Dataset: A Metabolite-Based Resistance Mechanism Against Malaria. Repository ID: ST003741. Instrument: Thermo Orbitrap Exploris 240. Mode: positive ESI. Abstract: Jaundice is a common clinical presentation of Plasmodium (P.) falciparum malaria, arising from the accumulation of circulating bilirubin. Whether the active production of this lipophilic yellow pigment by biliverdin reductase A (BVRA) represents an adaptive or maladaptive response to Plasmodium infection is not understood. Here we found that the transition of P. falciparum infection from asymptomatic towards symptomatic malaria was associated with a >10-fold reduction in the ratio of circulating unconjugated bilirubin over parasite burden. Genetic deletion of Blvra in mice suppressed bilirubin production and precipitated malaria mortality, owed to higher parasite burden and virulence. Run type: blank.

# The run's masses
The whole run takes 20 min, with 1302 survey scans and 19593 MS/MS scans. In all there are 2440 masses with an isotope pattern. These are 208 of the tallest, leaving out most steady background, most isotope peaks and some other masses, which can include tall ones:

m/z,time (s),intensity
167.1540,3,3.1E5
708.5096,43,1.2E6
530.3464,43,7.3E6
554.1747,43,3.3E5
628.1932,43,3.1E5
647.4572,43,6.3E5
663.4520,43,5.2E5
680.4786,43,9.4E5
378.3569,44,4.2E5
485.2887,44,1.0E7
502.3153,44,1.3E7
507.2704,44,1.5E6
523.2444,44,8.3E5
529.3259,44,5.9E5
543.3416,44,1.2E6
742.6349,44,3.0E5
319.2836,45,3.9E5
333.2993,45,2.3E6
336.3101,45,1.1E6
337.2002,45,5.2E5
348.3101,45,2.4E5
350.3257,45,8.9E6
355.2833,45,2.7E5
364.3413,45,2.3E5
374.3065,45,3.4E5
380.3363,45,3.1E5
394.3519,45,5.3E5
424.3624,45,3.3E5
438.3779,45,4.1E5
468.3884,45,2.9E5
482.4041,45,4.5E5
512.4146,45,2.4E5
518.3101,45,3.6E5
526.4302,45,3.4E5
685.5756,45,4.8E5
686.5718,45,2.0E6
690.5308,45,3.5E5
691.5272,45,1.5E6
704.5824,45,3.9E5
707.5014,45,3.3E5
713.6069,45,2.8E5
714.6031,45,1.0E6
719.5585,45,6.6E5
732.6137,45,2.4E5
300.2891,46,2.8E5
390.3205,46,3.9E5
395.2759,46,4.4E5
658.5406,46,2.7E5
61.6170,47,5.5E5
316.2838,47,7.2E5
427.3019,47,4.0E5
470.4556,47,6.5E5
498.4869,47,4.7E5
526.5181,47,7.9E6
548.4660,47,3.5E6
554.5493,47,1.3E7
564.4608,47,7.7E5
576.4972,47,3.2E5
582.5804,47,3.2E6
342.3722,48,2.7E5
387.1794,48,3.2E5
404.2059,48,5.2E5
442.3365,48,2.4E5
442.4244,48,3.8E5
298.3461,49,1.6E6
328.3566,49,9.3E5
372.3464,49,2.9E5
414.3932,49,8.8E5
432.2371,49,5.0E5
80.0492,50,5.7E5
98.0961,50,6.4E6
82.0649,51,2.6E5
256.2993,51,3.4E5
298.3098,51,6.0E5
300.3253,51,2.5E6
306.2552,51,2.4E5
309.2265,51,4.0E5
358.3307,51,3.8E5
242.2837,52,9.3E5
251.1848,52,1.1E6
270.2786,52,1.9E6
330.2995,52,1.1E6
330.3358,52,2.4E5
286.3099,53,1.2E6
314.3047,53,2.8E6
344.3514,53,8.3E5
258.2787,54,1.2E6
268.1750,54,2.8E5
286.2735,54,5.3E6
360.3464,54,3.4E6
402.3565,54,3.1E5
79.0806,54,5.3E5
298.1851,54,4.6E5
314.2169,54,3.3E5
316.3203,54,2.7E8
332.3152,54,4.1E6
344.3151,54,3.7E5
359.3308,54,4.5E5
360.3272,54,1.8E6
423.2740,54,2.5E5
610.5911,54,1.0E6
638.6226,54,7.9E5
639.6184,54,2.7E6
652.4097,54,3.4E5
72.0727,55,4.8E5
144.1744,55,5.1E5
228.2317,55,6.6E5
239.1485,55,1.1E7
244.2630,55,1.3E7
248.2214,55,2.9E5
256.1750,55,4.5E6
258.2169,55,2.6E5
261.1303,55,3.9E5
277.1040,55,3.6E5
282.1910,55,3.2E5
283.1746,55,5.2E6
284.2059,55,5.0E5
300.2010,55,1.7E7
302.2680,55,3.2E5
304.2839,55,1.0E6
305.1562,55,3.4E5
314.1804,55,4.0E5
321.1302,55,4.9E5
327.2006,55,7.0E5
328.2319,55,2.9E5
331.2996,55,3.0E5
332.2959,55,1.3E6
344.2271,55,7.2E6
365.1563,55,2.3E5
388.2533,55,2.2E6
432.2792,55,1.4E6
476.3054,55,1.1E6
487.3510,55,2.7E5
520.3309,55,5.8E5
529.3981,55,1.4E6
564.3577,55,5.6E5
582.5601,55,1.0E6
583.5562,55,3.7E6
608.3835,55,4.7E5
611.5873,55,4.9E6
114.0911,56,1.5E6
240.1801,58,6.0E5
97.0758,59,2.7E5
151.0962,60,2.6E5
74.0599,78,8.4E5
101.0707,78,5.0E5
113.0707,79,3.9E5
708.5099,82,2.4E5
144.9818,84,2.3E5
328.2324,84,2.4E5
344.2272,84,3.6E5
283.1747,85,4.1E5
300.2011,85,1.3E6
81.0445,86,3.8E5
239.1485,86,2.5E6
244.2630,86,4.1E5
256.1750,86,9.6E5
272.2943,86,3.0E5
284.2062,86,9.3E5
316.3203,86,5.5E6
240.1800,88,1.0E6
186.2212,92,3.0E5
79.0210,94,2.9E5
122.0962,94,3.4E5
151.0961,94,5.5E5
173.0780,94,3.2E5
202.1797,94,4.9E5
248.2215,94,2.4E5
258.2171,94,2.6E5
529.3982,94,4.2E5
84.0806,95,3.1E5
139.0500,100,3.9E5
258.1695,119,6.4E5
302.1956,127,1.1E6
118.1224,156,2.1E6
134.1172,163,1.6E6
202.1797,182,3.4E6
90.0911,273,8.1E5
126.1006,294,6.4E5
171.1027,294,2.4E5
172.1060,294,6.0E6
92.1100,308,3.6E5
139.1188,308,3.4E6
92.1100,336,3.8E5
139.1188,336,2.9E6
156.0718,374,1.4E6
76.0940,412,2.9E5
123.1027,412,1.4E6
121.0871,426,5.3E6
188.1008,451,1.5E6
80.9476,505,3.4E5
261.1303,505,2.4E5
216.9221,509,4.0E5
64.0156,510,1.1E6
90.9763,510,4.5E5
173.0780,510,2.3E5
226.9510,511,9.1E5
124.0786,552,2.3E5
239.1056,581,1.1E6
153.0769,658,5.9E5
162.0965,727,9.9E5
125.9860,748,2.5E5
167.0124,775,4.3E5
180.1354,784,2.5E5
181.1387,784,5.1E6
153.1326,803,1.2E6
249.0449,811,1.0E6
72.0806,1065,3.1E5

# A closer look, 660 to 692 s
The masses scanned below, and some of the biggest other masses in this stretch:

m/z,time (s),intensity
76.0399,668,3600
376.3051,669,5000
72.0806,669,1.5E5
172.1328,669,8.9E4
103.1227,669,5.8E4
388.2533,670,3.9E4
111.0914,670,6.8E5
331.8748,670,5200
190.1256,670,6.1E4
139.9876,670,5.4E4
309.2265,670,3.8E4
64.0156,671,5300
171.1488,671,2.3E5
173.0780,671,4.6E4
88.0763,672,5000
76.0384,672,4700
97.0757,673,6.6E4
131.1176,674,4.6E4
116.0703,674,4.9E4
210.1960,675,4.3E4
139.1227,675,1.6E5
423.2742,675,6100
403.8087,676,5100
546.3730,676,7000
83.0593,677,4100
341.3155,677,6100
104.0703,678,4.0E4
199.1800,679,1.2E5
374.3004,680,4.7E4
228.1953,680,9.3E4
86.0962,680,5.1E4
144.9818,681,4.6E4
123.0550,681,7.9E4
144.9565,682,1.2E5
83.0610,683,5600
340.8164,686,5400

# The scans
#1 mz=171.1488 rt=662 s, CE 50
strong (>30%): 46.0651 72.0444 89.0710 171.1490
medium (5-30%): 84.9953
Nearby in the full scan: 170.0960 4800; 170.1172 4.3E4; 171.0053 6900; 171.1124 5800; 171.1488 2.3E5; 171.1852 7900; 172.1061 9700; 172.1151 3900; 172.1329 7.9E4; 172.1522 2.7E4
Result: C9H19N2O+; most likely C9H18N2O as [M+H]+. No structure assigned. Confidence 0.80. Class: Organic carbonic acids and derivatives.
Ranked candidates for C9H18N2O [M+H]+: 1-Cyclohexyl-3-ethylurea, CCNC(=O)NC1CCCCC1: 7%; 3-Cyclohexyl-1,1-dimethylurea, CN(C)C(=O)NC1CCCCC1: 6%; something else: 87%
Peak formulas, by exact mass: 171.1490 = C9H19N2O+ precursor; 89.0710 = C3H9N2O+ (C6H10 lost); 72.0444 = C3H6NO+ (C6H13N lost); 46.0651 = C2H8N+

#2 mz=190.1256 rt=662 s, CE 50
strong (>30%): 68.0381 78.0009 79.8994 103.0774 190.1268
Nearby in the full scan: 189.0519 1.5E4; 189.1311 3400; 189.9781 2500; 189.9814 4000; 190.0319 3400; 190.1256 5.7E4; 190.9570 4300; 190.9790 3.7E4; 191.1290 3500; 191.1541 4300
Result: Composition C9H20NOS+; not identified further. This scan alone may not settle the call.

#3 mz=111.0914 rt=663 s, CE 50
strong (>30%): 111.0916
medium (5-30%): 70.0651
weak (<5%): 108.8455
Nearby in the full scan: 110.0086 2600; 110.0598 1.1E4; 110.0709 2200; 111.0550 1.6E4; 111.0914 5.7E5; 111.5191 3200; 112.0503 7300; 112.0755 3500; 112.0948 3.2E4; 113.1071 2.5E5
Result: Composition C6H11N2+; not identified further. This scan alone may not settle the call. Confidence 0.97.
Peak formulas, by exact mass: 111.0916 = C6H11N2+ precursor; 70.0651 = C4H8N+ (C2H3N lost)

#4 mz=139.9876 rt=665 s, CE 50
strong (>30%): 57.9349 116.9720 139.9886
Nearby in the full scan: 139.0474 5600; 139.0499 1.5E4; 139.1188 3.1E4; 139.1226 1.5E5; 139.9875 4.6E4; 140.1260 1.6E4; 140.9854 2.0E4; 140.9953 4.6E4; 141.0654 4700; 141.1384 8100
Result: Reads as inorganic or metal-containing ion. This scan alone may not settle the call. Confidence 0.78.

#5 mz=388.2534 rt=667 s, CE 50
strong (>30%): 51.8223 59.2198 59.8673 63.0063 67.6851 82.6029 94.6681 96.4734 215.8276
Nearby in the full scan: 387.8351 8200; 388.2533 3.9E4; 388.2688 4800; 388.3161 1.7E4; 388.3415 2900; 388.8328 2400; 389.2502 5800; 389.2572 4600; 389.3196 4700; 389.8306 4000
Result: Ion formula probably C16H38NO9+. This scan alone may not settle the call. Much of the strong signal is not assigned to this ion.

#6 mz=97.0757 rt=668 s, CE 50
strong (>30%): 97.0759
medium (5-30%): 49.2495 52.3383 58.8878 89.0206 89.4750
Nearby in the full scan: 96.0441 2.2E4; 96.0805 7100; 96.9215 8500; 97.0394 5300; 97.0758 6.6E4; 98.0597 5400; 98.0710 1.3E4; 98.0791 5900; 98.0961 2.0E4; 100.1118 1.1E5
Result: Composition C5H9N2+; not identified further. This scan alone may not settle the call.

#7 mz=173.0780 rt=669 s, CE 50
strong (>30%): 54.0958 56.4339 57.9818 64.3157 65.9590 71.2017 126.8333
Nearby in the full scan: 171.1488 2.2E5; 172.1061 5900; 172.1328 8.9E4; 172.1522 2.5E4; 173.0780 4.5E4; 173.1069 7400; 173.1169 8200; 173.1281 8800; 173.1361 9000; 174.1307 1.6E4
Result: Composition C6H14NaO4+; not identified further. This ion alone may not settle the call. Much of the strong signal is not assigned to this ion. The spectrum may be mixed.

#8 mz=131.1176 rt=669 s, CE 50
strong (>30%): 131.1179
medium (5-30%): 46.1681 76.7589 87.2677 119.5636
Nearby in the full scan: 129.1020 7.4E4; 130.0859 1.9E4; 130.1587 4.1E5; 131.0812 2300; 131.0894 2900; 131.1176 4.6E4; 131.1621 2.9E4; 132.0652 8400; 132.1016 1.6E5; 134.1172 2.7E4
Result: Composition C6H15N2O+; not identified further. This scan alone may not settle the call.

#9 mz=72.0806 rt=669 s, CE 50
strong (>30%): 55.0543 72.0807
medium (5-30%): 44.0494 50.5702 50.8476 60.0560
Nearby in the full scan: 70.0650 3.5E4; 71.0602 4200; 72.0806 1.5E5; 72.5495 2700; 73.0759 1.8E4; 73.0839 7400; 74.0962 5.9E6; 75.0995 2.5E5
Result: C4H10N+; most likely C4H9N as [M+H]+. No structure assigned. Confidence 0.87.
Ranked candidates: Pyrrolidine, C1CCNC1 as [M+H]+: 22%; 1-aminobutan-2-ol, CCC(O)CN as [M+H-H2O]+: 3%; something else: 75%
Peak formulas, by exact mass: 72.0807 = C4H10N+ precursor; 55.0543 = C4H7+ (NH3 lost); 44.0494 = C2H6N+ (C2H4 lost)

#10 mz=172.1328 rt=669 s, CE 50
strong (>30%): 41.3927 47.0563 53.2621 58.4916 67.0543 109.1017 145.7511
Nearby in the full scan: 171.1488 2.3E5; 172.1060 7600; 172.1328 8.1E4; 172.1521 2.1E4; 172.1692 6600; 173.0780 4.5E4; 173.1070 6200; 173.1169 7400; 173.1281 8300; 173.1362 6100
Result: Composition C9H18NO2+; not identified further. Much of the strong signal is not assigned to this ion.

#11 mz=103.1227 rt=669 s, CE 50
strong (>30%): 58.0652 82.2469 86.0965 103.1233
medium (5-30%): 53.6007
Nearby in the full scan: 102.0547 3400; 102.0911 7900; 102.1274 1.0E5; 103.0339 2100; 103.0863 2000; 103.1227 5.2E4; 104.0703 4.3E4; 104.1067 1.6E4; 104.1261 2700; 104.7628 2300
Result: C5H15N2+; most likely C5H14N2 as [M+H]+. No structure assigned. Confidence 0.99. Class: Organonitrogen compounds.
Ranked candidates for C5H14N2 [M+H]+: Dimethylaminopropylamine, CN(C)CCCN: 43%; N'-ethylpropane-1,3-diamine, CCNCCCN: 5%; something else: 52%
Peak formulas, by exact mass: 103.1233 = C5H15N2+ precursor; 86.0965 = C5H12N+ (NH3 lost); 58.0652 = C3H8N+ (C2H7N lost)

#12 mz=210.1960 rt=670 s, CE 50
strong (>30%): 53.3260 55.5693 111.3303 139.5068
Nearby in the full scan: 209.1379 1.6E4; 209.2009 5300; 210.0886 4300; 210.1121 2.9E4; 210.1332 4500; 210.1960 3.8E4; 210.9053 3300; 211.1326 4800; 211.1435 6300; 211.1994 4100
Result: Ion formula probably C12H24N3+. This scan alone may not settle the call. Much of the strong signal is not assigned to this ion. The spectrum may be mixed.

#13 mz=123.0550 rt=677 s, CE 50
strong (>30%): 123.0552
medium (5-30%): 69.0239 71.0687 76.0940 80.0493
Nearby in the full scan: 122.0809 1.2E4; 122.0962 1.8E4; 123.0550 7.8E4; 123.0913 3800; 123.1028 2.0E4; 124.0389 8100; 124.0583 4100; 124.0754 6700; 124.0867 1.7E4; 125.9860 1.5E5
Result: C6H7N2O+; most likely C6H6N2O as [M+H]+. No structure assigned.

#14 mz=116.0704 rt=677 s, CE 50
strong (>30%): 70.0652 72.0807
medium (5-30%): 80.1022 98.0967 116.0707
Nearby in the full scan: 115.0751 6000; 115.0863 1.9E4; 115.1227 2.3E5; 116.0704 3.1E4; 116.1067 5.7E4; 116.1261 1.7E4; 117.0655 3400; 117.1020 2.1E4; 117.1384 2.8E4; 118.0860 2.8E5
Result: [M+H]+ of C5H9NO2; best candidate, uncertain: Proline, O=C(O)C1CCCN1. Confidence 0.52. The spectrum may be mixed.
Ranked candidates for C5H9NO2 [M+H]+: Proline, O=C(O)C1CCCN1: 52%; Allylglycine, C=CCC(N)C(=O)O: 3%; something else: 45%
Peak formulas, by exact mass: 116.0707 = C5H10NO2+ precursor; 72.0807 = C4H10N+ (CO2 lost); 70.0652 = C4H8N+ (CH2O2 lost)

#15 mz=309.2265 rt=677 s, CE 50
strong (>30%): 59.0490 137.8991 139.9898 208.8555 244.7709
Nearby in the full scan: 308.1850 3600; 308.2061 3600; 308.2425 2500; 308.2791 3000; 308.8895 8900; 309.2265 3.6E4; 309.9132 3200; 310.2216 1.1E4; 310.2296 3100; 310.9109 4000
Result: Ion formula probably C15H33O6+. Much of the strong signal is not assigned to this ion.

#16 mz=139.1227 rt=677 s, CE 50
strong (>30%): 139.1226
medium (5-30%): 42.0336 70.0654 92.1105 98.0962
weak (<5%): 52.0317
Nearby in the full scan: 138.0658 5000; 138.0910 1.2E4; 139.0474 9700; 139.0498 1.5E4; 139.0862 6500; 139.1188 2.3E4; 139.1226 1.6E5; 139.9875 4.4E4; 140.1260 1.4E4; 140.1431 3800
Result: Composition C8H15N2+; not identified further. Confidence 0.95.
Peak formulas, by exact mass: 139.1226 = C8H15N2+ precursor; 98.0962 = C6H12N+ (C2H3N lost); 70.0654 = C4H8N+ (C4H7N lost); 42.0336 = C2H4N+ (C6H11N lost)

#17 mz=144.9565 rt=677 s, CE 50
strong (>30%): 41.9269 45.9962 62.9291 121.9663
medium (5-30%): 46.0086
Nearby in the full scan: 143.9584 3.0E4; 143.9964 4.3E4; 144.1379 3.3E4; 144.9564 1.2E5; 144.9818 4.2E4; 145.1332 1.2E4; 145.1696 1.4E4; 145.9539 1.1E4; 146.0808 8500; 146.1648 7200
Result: Reads as inorganic or metal-containing ion. Confidence 0.80.

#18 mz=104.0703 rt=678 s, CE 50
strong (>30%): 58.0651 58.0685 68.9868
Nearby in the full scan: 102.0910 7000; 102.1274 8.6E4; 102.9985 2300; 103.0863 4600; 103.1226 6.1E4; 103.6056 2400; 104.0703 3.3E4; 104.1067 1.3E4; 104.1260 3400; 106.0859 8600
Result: C4H10NO2+; most likely C4H9NO2 as [M+H]+. No structure assigned. Confidence 0.74.
Ranked candidates for C4H9NO2 [M+H]+: Dimethylglycine, CN(C)CC(=O)O: 26%; N-Ethylglycine, CCNCC(=O)O: 6%; Methyl L-alaninate, COC(=O)C(C)N: 4%; something else: 64%
Peak formulas, by exact mass: 58.0651 = C3H8N+ (CH2O2 lost)

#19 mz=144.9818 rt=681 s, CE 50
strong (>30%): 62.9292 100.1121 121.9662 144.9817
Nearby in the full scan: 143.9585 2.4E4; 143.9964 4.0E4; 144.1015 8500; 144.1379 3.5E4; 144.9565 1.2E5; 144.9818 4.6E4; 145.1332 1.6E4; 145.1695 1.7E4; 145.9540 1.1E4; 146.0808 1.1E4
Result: Reads as inorganic or metal-containing ion. Confidence 0.80. The spectrum may be mixed.

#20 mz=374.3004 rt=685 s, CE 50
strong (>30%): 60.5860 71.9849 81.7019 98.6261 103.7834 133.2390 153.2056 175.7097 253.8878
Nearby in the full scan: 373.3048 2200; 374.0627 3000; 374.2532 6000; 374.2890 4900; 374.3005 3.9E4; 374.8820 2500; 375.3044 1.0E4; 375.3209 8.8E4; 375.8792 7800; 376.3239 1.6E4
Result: Ion formula probably C19H40N3O4+. This scan alone may not settle the call. Much of the strong signal is not assigned to this ion.

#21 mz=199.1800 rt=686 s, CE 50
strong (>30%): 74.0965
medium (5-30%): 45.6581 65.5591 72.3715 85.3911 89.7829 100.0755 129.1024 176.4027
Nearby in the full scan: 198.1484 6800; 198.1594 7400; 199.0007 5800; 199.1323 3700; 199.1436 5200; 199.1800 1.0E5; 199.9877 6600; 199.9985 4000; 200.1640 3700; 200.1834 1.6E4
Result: C11H23N2O+; most likely C11H22N2O as [M+H]+. No structure assigned. Confidence 0.87. Class: Organic carbonic acids and derivatives.
Ranked candidates for C11H22N2O [M+H]+: 3-cyclohexyl-1,1-diethylurea, CCN(CC)C(=O)NC1CCCCC1: 26%; something else: 74%
Peak formulas, by exact mass: 129.1024 = C6H13N2O+ (C5H10 lost); 100.0755 = C5H10NO+ (C6H13N lost); 74.0965 = C4H12N+

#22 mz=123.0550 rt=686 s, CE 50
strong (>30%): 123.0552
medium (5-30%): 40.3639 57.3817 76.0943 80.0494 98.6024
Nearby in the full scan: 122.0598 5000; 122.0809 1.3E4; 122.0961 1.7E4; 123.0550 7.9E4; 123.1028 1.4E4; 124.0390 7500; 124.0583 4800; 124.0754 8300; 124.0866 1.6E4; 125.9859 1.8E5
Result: Composition C6H7N2O+; not identified further. This scan alone may not settle the call.

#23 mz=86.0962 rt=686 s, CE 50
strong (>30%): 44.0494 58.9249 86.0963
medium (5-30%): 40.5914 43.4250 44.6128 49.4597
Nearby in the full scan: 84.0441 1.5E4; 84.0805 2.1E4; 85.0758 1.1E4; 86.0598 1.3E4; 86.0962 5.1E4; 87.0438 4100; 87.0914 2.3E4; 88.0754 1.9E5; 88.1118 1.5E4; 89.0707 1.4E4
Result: Composition C5H12N+; not identified further. This scan alone may not settle the call. Much of the strong signal is not assigned to this ion.

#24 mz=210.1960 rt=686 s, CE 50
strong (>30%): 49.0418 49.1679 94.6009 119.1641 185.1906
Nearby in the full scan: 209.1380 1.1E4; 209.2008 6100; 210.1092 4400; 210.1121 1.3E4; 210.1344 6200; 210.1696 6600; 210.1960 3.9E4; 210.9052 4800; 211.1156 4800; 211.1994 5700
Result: Ion formula probably C12H24N3+. This scan alone may not settle the call. Much of the strong signal is not assigned to this ion. The spectrum may be mixed.

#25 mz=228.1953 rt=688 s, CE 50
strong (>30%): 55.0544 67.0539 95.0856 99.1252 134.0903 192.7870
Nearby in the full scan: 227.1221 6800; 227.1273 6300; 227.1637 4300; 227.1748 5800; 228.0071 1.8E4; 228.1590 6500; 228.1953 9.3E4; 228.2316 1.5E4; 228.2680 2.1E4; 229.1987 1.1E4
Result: Ion formula probably C13H26NO2+. Confidence 0.89.
Peak formulas, by exact mass: 95.0856 = C7H11+; 67.0539 = C5H7+; 55.0544 = C4H7+

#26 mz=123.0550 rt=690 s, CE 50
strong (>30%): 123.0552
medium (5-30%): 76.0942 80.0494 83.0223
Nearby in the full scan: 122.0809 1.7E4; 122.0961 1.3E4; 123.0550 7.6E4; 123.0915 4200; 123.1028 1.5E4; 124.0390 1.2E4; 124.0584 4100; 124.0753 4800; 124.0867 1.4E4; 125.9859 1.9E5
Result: C6H7N2O+; most likely C6H6N2O as [M+H]+. No structure assigned.

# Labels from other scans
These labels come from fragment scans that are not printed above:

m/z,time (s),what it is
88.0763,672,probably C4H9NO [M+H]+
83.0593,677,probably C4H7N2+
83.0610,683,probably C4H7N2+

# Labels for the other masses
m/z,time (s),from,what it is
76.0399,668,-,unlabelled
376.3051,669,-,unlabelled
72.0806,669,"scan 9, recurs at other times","probably C4H9N [M+H]+ (perhaps background, or a peak's tail)"
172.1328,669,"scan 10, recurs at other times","probably C9H18NO2+ (the spectrum may be mixed) (perhaps background, or a peak's tail)"
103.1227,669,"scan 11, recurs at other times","probably C5H14N2 [M+H]+ (perhaps background, or a peak's tail)"
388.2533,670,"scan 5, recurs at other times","tentatively C16H38NO9+ (the spectrum may be mixed) (perhaps background, or a peak's tail)"
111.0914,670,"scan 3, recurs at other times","probably C6H11N2+ (perhaps background, or a peak's tail)"
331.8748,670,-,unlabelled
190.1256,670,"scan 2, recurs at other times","probably C9H20NOS+ (perhaps background, or a peak's tail)"
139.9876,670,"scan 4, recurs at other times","probably an inorganic or metal-containing ion (perhaps background, or a peak's tail)"
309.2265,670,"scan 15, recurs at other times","tentatively C15H33O6+ (the spectrum may be mixed) (perhaps background, or a peak's tail)"
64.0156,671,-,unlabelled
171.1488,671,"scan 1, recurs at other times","probably C9H18N2O [M+H]+ (perhaps background, or a peak's tail)"
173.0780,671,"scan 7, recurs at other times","probably C6H14NaO4+ (the spectrum may be mixed) (perhaps background, or a peak's tail)"
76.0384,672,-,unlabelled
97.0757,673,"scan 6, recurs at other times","probably C5H9N2+ (perhaps background, or a peak's tail)"
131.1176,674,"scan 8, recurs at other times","probably C6H15N2O+ (perhaps background, or a peak's tail)"
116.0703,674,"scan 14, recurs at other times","tentatively Proline, C5H9NO2 [M+H]+ (the spectrum may be mixed) (perhaps background, or a peak's tail)"
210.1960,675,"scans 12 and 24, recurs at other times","tentatively C12H24N3+ (the spectrum may be mixed) (perhaps background, or a peak's tail)"
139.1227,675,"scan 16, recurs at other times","C8H15N2+ (perhaps background, or a peak's tail)"
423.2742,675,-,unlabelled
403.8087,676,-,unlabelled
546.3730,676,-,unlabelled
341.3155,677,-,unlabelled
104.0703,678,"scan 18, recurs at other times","probably C4H9NO2 [M+H]+ (perhaps background, or a peak's tail)"
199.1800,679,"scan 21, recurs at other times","probably C11H22N2O [M+H]+ (perhaps background, or a peak's tail)"
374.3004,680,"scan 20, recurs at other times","tentatively C19H40N3O4+ (the spectrum may be mixed) (perhaps background, or a peak's tail)"
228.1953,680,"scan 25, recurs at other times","tentatively C13H26NO2+ (perhaps background, or a peak's tail)"
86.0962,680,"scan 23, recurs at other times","probably C5H12N+ (the spectrum may be mixed) (perhaps background, or a peak's tail)"
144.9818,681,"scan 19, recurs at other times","probably an inorganic or metal-containing ion (perhaps background, or a peak's tail)"
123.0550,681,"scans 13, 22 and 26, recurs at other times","probably C6H6N2O [M+H]+ (perhaps background, or a peak's tail)"
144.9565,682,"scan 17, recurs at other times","probably an inorganic or metal-containing ion (perhaps background, or a peak's tail)"
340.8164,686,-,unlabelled